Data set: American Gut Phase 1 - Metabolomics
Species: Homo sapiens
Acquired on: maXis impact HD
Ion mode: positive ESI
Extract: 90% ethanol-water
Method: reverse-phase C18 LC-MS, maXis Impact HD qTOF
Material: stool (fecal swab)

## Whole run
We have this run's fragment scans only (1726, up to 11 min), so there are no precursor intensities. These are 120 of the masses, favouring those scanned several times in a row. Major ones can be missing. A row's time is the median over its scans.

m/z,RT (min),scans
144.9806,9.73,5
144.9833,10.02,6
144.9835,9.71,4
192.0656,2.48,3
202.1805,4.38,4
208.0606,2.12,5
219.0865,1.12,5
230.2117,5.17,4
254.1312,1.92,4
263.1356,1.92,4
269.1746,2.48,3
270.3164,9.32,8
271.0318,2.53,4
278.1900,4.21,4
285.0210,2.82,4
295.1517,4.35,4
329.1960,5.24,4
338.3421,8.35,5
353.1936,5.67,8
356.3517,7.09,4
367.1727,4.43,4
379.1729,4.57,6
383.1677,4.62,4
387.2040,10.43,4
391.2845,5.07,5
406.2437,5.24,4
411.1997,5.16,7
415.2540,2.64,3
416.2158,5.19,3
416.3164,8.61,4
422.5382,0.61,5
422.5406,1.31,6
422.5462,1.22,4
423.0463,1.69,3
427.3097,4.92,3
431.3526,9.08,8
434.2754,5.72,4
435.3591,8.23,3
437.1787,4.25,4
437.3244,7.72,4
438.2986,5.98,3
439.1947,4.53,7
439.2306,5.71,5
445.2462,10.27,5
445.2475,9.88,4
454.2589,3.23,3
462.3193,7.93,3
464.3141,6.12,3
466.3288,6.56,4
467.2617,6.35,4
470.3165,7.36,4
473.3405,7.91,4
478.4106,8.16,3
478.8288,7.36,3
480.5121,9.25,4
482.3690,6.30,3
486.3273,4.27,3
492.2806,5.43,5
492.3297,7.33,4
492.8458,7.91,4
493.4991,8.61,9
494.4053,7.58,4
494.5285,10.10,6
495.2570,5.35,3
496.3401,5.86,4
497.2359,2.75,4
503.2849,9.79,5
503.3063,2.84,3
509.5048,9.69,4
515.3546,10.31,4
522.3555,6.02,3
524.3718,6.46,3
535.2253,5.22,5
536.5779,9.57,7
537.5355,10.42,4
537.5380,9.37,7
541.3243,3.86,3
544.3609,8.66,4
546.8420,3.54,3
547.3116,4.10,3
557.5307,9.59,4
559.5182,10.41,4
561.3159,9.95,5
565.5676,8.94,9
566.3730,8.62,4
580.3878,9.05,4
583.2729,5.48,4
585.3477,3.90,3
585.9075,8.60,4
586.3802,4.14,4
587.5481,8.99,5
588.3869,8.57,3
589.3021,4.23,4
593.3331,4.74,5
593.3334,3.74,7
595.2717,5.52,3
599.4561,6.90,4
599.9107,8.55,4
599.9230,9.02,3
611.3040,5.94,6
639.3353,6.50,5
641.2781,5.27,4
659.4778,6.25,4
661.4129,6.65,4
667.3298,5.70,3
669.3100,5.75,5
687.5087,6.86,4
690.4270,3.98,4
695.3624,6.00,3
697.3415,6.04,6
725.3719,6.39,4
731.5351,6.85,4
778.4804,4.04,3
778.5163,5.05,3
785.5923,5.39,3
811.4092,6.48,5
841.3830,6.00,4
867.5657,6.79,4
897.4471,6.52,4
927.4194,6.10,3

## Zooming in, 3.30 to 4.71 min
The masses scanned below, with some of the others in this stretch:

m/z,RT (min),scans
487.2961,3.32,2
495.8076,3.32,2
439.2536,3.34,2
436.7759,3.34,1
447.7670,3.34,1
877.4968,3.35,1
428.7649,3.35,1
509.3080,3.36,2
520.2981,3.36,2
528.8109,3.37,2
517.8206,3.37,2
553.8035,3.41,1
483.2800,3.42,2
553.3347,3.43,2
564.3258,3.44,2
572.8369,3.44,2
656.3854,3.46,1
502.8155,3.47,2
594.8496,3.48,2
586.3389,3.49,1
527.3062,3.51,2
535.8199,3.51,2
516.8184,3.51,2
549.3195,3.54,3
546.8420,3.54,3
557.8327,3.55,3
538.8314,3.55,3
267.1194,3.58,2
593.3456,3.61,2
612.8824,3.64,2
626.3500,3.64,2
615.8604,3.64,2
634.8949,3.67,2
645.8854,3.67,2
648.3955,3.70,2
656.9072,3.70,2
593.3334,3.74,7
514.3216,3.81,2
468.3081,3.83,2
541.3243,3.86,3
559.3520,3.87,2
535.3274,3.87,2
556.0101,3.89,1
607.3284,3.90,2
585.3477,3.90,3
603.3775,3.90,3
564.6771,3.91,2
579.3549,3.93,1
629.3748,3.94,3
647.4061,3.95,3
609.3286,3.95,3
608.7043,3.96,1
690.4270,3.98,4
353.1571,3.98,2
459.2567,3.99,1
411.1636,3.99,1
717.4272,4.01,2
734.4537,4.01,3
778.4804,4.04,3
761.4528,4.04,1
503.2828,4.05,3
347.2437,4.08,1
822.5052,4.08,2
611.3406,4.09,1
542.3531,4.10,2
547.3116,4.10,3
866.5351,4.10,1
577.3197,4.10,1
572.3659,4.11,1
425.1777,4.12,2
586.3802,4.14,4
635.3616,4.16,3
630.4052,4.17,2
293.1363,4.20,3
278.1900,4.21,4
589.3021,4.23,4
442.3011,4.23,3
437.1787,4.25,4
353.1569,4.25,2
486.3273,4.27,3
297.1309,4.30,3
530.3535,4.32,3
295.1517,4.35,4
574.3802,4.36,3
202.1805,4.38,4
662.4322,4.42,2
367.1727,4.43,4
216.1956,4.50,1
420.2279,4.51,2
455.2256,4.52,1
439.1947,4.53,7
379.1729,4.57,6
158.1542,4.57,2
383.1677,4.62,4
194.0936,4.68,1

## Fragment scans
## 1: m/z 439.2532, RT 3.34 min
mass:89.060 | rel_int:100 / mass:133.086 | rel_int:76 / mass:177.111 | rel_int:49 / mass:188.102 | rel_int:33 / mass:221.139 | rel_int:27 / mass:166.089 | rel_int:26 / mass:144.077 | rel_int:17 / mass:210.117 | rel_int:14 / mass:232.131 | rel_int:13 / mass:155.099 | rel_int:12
Ion formula probably C20H39O10+. This ion alone may not settle the call. (p = 0.75).
Annotated peaks: 89.060 C4H9O2+; 133.086 C6H13O3+; 177.111 C8H17O4+; 221.139 C10H21O5+

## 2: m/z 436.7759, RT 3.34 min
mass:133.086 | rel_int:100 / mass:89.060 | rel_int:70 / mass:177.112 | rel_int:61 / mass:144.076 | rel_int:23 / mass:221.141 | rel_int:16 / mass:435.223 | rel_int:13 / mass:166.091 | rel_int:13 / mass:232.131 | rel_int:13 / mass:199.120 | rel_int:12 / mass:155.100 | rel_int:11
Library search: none. No confident formula. Fragments with one fitting formula: 144.076 C5H10N3O2+, 133.086 C6H13O3+, 89.060 C4H9O2+. Possible markers: 133.086 (polyethylene glycol unit), 89.060 (polyethylene glycol unit).

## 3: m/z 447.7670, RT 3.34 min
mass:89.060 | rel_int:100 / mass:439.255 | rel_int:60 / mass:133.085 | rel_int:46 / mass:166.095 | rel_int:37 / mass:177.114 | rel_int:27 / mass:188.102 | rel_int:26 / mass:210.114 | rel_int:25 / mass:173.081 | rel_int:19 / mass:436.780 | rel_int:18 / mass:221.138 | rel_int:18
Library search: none. No confident formula. Fragments with one fitting formula: 89.060 C4H9O2+. Possible markers: 89.060 (polyethylene glycol unit).

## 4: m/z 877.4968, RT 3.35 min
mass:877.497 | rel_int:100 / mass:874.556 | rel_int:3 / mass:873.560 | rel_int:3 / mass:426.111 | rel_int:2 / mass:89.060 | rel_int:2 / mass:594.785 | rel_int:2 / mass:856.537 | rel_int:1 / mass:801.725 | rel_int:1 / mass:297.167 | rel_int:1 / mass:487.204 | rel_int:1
Ion formula probably C38H78NaO20+. This ion alone may not settle the call.

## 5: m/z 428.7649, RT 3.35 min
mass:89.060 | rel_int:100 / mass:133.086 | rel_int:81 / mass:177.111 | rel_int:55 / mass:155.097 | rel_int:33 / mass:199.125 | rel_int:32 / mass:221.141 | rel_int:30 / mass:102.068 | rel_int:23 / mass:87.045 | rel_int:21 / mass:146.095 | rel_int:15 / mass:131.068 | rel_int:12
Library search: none. No confident formula. Fragments with one fitting formula: 146.095 C10H12N+, 133.086 C6H13O3+, 89.060 C4H9O2+. Possible markers: 133.086 (polyethylene glycol unit), 89.060 (polyethylene glycol unit).

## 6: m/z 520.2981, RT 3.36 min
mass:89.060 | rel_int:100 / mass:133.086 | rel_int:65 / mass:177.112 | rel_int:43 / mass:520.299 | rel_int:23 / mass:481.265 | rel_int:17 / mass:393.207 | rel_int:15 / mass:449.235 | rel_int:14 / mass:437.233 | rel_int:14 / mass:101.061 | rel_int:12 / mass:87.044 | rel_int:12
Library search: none. No confident formula. Fragments with one fitting formula: 89.060 C4H9O2+, 87.044 C4H7O2+. Possible markers: 89.060 (polyethylene glycol unit).

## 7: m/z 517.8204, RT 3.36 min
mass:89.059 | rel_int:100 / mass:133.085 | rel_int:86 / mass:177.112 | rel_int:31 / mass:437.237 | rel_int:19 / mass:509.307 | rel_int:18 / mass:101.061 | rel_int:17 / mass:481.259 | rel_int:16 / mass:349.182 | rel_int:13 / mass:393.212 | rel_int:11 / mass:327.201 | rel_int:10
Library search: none. No confident formula. Fragments with one fitting formula: 89.059 C4H9O2+. Possible markers: 89.059 (polyethylene glycol unit).

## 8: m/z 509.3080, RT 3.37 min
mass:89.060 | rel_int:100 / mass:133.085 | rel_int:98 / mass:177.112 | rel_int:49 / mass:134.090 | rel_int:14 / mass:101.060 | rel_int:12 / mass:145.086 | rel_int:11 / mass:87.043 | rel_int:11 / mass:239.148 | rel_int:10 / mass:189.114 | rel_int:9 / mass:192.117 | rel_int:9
Ion formula probably C26H46NaO8+. A better scan would help confirm this. (p = 0.75).
Annotated peaks: 89.060 C4H9O2+; 101.060 C5H9O2+; 133.085 C6H13O3+; 145.086 C7H13O3+; 177.112 C8H17O4+; 239.148 C10H23O6+

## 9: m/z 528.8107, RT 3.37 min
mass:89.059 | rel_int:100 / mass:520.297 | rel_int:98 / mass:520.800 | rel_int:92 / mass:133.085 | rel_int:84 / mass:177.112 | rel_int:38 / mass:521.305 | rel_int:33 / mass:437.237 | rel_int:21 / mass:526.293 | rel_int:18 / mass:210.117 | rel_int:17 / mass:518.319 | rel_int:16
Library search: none. No confident formula. Fragments with one fitting formula: 89.059 C4H9O2+. Possible markers: 89.059 (polyethylene glycol unit).

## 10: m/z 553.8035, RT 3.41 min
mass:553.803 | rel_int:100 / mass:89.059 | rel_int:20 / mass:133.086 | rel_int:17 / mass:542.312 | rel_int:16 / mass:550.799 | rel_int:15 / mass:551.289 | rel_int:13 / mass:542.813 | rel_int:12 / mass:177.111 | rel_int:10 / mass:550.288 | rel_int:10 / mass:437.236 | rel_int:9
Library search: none. No confident formula. Fragments with one fitting formula: 133.086 C6H13O3+, 89.059 C4H9O2+. Possible markers: 133.086 (polyethylene glycol unit), 89.059 (polyethylene glycol unit).

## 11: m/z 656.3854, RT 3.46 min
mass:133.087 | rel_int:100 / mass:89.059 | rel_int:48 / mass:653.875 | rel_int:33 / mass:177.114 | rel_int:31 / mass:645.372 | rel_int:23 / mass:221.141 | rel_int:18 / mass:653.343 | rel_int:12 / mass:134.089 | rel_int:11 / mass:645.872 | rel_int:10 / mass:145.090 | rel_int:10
Ion formula probably C30H58NO14+.

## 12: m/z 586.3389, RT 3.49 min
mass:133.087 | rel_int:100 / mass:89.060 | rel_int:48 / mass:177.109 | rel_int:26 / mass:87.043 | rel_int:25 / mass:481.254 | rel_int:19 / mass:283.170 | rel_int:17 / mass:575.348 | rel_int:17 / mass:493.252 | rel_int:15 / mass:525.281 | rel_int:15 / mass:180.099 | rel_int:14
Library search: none. No confident formula. Fragments with one fitting formula: 89.060 C4H9O2+, 87.043 C4H7O2+. Possible markers: 89.060 (polyethylene glycol unit).

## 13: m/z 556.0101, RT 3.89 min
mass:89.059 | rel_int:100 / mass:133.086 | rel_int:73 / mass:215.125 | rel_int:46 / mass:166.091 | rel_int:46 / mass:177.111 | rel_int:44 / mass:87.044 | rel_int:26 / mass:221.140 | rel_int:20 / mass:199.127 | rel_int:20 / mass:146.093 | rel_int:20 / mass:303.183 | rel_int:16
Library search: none. No confident formula. Fragments with one fitting formula: 133.086 C6H13O3+, 89.059 C4H9O2+, 87.044 C4H7O2+. Possible markers: 133.086 (polyethylene glycol unit), 89.059 (polyethylene glycol unit).

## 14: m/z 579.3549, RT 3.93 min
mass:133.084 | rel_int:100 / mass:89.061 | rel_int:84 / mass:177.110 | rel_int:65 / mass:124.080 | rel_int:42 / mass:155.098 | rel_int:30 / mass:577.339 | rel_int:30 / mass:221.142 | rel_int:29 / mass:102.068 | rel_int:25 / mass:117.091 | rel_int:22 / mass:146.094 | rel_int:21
Ion formula probably C32H51O9+. A better scan would help confirm this.

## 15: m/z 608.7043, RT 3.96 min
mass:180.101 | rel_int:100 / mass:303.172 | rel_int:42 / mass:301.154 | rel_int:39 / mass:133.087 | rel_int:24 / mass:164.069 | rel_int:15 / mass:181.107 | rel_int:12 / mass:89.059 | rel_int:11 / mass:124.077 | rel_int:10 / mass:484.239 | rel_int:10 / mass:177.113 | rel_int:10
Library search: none. No confident formula. Fragments with one fitting formula: 133.087 C6H13O3+, 89.059 C4H9O2+. Possible markers: 133.087 (polyethylene glycol unit).

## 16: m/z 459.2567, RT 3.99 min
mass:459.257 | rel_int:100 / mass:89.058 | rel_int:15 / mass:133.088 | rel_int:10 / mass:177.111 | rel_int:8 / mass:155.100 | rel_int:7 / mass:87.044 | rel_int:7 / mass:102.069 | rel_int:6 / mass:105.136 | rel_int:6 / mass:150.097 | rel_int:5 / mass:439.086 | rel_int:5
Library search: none. No confident formula. Fragments with one fitting formula: 87.044 C4H7O2+.

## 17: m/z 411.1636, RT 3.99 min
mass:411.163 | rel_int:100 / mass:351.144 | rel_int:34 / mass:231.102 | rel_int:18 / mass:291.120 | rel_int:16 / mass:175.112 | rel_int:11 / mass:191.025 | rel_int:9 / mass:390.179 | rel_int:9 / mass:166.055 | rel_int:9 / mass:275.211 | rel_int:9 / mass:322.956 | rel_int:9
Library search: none. No confident formula. Mass differences fit C2H4O2 to 351.144, C6H12O6 to 231.102.

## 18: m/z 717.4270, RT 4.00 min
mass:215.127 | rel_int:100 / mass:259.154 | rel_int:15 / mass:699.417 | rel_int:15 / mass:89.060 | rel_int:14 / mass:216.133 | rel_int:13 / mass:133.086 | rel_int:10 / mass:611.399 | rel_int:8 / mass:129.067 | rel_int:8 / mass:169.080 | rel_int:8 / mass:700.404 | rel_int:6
Ion formula probably C33H65O16+. A better scan would help confirm this. (p = 0.75).
Annotated peaks: 89.060 C4H9O2+; 133.086 C6H13O3+; 215.127 C11H19O4+; 259.154 C13H23O5+; 611.399 C30H59O12+ (loss of C3H6O4); 699.417 C33H63O15+ (loss of H2O)

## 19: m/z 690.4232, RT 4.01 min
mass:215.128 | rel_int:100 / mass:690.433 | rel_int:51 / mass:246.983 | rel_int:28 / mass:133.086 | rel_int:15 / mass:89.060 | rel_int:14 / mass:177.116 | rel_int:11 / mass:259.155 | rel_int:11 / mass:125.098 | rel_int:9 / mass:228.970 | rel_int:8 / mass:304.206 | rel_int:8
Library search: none. No confident formula. Fragments with one fitting formula: 133.086 C6H13O3+, 89.060 C4H9O2+.

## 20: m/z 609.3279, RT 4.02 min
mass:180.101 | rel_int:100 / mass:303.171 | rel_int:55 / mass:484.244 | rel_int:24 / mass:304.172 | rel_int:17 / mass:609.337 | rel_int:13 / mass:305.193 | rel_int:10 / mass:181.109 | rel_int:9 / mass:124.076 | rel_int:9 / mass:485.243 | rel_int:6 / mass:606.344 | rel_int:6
C33H45N4O7+; most likely C33H44N4O7 as [M+H]+. No structure assigned. (p = 0.82). Class: Tetrapyrroles and derivatives.
Annotated peaks: 124.076 C7H10NO+; 180.101 C10H14NO2+; 181.109 C8H13N4O+; 303.171 C17H23N2O3+; 484.244 C26H34N3O6+ (loss of C7H11NO); 485.243 C30H33N2O4+

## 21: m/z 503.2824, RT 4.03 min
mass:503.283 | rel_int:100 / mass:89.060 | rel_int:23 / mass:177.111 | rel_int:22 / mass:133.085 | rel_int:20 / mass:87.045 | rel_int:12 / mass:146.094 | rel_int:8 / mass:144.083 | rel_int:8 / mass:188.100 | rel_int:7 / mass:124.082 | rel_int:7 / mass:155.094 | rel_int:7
Ion formula probably C23H44NaO10+. This ion alone may not settle the call.

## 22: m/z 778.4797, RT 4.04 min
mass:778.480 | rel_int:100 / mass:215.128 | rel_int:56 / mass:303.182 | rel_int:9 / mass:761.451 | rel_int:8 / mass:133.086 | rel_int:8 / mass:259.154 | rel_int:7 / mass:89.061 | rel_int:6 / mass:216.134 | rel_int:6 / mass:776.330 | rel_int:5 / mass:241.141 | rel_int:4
C35H72NO17+; most likely C35H68O17 as [M+NH4]+. No structure assigned. A better scan would help confirm this. (p = 0.90).
Annotated peaks: 133.086 C6H13O3+; 215.128 C11H19O4+; 259.154 C13H23O5+; 303.182 C18H25NO3+•; 761.451 C35H69O17+ (loss of NH3); 778.480 precursor
Ranked candidates for C35H68O17 [M+NH4]+: O=C(O)CCCCCCCC(=O)OCCOCCOCCOCCOCCOCCOCCOCCOCCOCCOCCOCCOCCO (in silico) 18%; not listed 82%

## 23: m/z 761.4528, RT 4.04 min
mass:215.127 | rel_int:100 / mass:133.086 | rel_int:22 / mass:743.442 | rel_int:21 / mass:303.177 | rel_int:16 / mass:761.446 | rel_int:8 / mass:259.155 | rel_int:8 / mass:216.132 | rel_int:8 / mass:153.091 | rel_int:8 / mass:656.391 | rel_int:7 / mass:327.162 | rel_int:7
Appears at about the same time as scan 22, and the two masses fit one molecule, C35H68O17, as [M+NH4]+ there and [M+H]+ here. That would make the ion C35H69O17+.
Annotated peaks: 133.086 C6H13O3+; 153.091 C9H13O2+; 215.127 C11H19O4+; 259.155 C13H23O5+; 327.162 C13H27O9+; 743.442 C35H67O16+ (loss of H2O); 761.446 precursor
Ranked candidates for C35H68O17 [M+H]+: O=C(O)CCCCCCCC(=O)OCCOCCOCCOCCOCCOCCOCCOCCOCCOCCOCCOCCOCCO (in silico) 15%; not listed 85%

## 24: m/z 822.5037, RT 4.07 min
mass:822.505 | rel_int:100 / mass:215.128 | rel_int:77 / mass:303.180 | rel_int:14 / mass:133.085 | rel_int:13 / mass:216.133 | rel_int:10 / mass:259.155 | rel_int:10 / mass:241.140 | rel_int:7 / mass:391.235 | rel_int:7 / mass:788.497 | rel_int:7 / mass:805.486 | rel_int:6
C37H76NO18+; most likely C37H72O18 as [M+NH4]+. No structure assigned. A better scan would help confirm this. (p = 0.83).
Annotated peaks: 133.085 C6H13O3+; 215.128 C11H19O4+; 259.155 C13H23O5+; 303.180 C15H27O6+; 822.505 precursor
Ranked candidates for C37H72O18 [M+NH4]+: O=C(O)CCCCCCCC(=O)OCCOCCOCCOCCOCCOCCOCCOCCOCCOCCOCCOCCOCCOCCO (in silico) 16%; not listed 84%

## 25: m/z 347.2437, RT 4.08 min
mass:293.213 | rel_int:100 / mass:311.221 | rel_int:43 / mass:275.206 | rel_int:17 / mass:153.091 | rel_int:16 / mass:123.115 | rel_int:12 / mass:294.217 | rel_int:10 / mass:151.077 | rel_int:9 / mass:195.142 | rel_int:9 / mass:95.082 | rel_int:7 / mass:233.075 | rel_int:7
Ion formula probably C18H35O6+.

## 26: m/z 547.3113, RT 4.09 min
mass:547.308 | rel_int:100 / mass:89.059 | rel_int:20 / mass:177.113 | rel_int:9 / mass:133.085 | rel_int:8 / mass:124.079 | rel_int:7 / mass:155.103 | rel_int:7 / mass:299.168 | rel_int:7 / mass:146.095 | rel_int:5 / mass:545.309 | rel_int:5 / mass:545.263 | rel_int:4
Ion formula probably C27H47O11+.

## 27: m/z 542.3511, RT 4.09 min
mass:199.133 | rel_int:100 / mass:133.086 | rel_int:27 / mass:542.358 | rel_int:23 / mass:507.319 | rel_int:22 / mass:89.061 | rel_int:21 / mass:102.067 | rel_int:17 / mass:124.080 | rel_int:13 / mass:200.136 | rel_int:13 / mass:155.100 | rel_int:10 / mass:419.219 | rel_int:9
Ion formula probably C25H52NO11+. A better scan would help confirm this. (p = 0.79).
Annotated peaks: 133.086 C6H13O3+; 199.133 C11H19O3+; 507.319 C25H47O10+ (loss of H2O + NH3); 542.358 precursor

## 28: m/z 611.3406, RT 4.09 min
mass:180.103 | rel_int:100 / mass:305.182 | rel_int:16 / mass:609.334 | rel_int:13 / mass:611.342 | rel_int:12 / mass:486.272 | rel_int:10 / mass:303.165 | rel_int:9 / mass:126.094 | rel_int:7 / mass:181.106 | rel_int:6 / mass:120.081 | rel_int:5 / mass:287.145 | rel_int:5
Ion formula probably C33H47N4O7+. A better scan would help confirm this. (p = 0.57).
Annotated peaks: 120.081 C8H10N+; 180.103 C10H14NO2+; 303.165 C12H23N4O5+; 305.182 C12H25N4O5+; 611.342 precursor

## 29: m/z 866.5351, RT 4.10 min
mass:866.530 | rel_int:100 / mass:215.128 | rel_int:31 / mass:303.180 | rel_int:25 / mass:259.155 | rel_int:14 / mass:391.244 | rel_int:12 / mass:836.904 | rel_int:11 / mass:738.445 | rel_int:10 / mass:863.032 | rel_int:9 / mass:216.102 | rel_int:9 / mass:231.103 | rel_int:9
Ion formula probably C39H80NO19+. A better scan would help confirm this.

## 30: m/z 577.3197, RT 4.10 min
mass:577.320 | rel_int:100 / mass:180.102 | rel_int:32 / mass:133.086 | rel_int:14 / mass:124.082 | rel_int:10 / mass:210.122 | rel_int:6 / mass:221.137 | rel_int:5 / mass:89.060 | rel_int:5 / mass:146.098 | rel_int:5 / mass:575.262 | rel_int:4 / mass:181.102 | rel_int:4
Ion formula probably C28H49O12+. A better scan would help confirm this.

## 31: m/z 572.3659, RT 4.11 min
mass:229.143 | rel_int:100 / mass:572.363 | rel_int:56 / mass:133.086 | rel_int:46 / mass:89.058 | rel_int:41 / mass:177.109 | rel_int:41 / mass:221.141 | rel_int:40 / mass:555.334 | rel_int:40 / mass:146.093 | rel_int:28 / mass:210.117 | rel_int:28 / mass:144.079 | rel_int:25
Ion formula probably C26H54NO12+. A better scan would help confirm this.

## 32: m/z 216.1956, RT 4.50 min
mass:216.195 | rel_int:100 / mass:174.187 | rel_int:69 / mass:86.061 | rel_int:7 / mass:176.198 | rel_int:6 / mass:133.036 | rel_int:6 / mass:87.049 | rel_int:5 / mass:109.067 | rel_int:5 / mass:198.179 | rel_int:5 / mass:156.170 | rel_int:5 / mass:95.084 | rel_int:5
Ion formula C12H26NO2+; adduct and structure open. A better scan would help confirm this.

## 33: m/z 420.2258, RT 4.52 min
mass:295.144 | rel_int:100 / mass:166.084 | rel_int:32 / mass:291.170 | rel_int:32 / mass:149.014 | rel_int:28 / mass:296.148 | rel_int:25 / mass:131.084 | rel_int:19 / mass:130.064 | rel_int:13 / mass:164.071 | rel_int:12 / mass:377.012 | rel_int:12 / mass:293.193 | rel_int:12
C25H30N3O3+; most likely C25H29N3O3 as [M+H]+. No structure assigned. A better scan would help confirm this. (p = 0.73).
Annotated peaks: 130.064 C9H8N+; 164.071 C9H10NO2+; 291.170 C16H23N2O3+ (loss of C9H7N); 295.144 C18H19N2O2+ (loss of C7H11NO)

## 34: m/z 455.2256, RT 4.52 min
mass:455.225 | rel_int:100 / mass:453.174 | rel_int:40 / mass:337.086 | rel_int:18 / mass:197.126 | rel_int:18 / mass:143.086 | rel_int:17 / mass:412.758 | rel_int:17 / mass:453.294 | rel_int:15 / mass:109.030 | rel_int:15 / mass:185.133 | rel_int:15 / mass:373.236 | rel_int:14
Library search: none. No confident formula. Fragments with one fitting formula: 143.086 C11H11+.

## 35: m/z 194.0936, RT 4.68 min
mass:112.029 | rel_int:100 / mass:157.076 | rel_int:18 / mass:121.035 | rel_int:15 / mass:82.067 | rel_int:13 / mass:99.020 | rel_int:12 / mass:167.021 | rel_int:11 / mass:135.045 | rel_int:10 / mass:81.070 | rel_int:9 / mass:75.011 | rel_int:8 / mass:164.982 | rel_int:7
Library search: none. No confident formula. Fragments with one fitting formula: 81.070 C6H9+.

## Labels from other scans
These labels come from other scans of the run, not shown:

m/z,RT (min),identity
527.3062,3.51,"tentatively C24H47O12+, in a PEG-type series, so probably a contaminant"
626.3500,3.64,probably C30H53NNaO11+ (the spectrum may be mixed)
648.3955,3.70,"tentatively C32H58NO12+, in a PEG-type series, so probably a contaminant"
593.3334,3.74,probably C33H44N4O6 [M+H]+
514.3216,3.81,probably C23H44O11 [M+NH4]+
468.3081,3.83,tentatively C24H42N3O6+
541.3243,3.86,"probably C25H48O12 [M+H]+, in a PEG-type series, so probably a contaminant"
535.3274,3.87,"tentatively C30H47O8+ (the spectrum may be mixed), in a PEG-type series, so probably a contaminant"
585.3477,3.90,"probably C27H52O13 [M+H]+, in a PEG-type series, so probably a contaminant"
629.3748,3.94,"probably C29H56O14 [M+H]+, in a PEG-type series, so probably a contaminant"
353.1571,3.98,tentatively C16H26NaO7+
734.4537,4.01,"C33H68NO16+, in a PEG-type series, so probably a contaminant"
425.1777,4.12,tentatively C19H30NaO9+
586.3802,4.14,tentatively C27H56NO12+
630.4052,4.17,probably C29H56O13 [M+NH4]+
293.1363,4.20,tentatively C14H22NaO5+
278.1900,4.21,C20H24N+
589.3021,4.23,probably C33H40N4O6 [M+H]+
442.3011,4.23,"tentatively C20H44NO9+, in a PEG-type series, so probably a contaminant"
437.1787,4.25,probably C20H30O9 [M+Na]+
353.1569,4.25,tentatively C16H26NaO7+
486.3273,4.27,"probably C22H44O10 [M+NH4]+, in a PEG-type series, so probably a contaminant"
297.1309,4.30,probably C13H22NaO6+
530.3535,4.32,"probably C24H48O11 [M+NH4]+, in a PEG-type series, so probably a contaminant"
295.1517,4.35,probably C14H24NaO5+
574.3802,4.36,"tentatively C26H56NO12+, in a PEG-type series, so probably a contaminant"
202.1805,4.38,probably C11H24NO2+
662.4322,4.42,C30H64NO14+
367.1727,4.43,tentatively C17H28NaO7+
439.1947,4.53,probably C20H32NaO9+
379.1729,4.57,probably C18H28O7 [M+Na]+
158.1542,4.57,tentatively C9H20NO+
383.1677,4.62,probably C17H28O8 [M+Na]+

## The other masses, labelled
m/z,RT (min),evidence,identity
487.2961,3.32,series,"likely a PEG-type polymer or detergent, in a series with steps of C2H4O"
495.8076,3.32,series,"likely a PEG-type polymer or detergent, in a series with steps of C2H4O"
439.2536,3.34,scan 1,"tentatively C20H39O10+, in a PEG-type series, so probably a contaminant"
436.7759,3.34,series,"likely a PEG-type polymer or detergent, in a series with steps of C2H4O"
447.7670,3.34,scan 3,unassigned
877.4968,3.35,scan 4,tentatively C38H78NaO20+
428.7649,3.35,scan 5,unassigned
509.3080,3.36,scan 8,"tentatively C26H46NaO8+, in a PEG-type series, so probably a contaminant"
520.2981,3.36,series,"likely a PEG-type polymer or detergent, in a series with steps of C2H4O"
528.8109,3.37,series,"likely a PEG-type polymer or detergent, in a series with steps of C2H4O"
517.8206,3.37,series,"likely a PEG-type polymer or detergent, in a series with steps of C2H4O"
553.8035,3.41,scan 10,unassigned
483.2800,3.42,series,"likely a PEG-type polymer or detergent, in a series with steps of C2H4O"
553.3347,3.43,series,"likely a PEG-type polymer or detergent, in a series with steps of C2H4O"
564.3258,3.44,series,"likely a PEG-type polymer or detergent, in a series with steps of C2H4O"
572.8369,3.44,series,"likely a PEG-type polymer or detergent, in a series with steps of C2H4O"
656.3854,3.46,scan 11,tentatively C30H58NO14+
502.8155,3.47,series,"likely a PEG-type polymer or detergent, in a series with steps of C2H4O"
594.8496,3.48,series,"likely a PEG-type polymer or detergent, in a series with steps of C2H4O"
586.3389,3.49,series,"likely a PEG-type polymer or detergent, in a series with steps of C2H4O"
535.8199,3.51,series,"likely a PEG-type polymer or detergent, in a series with steps of C2H4O"
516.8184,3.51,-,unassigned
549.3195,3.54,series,"likely a PEG-type polymer or detergent, in a series with steps of C2H4O"
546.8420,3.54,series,"likely a PEG-type polymer or detergent, in a series with steps of C2H4O"
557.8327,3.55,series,"likely a PEG-type polymer or detergent, in a series with steps of C2H4O"
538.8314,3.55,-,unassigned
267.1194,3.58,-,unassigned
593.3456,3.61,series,"likely a PEG-type polymer or detergent, in a series with steps of C2H4O"
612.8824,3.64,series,"likely a PEG-type polymer or detergent, in a series with steps of C2H4O"
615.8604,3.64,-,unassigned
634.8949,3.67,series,"likely a PEG-type polymer or detergent, in a series with steps of C2H4O"
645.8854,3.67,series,"likely a PEG-type polymer or detergent, in a series with steps of C2H4O"
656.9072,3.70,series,"likely a PEG-type polymer or detergent, in a series with steps of C2H4O"
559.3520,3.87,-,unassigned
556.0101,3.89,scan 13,unassigned
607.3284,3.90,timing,"probably [M+Na]+ of the molecule that gives 585.3477 (C27H52O13), in a PEG-type series, so probably a contaminant"
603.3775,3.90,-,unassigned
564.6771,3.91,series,"likely a PEG-type polymer or detergent, in a series with steps of C2H4O"
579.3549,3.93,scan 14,"tentatively C32H51O9+, in a PEG-type series, so probably a contaminant"
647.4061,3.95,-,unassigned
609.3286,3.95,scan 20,probably C33H44N4O7 [M+H]+
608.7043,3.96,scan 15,unassigned
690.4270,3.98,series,"likely a PEG-type polymer or detergent, in a series with steps of C2H4O"
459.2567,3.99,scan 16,unassigned
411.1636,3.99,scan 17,unassigned
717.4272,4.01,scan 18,"tentatively C33H65O16+, in a PEG-type series, so probably a contaminant"
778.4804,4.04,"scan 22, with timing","probably [M+NH4]+ of the molecule that gives 761.4528 (C35H68O17), in a PEG-type series, so probably a contaminant"
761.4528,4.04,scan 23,"probably C35H68O17 [M+H]+, in a PEG-type series, so probably a contaminant"
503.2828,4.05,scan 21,tentatively C23H44NaO10+
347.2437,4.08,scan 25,tentatively C18H35O6+
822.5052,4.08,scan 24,"probably C37H72O18 [M+NH4]+, in a PEG-type series, so probably a contaminant"
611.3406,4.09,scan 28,tentatively C33H47N4O7+
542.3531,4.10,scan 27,tentatively C25H52NO11+
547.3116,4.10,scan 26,tentatively C27H47O11+
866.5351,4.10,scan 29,"tentatively C39H80NO19+, in a PEG-type series, so probably a contaminant"
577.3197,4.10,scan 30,tentatively C28H49O12+
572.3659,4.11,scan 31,tentatively C26H54NO12+
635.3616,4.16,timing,probably [M+Na]+ of the molecule that gives 630.4052 (C29H56O13)
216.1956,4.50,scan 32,probably C12H26NO2+
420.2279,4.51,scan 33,probably C25H29N3O3 [M+H]+
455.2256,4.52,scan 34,unassigned
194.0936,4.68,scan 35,unassigned

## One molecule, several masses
- At 3.90 min, 2 masses probably come from one molecule, C27H52O13, in a PEG-type series, so probably a contaminant: 585.3477 [M+H]+ and 607.3284 [M+Na]+.
- At 4.04 min, 2 masses probably come from one molecule, C35H68O17, in a PEG-type series, so probably a contaminant: 761.4528 [M+H]+ and 778.4804 [M+NH4]+.
- At 4.17 min, 2 masses probably come from one molecule, C29H56O13: 630.4052 [M+NH4]+ and 635.3616 [M+Na]+.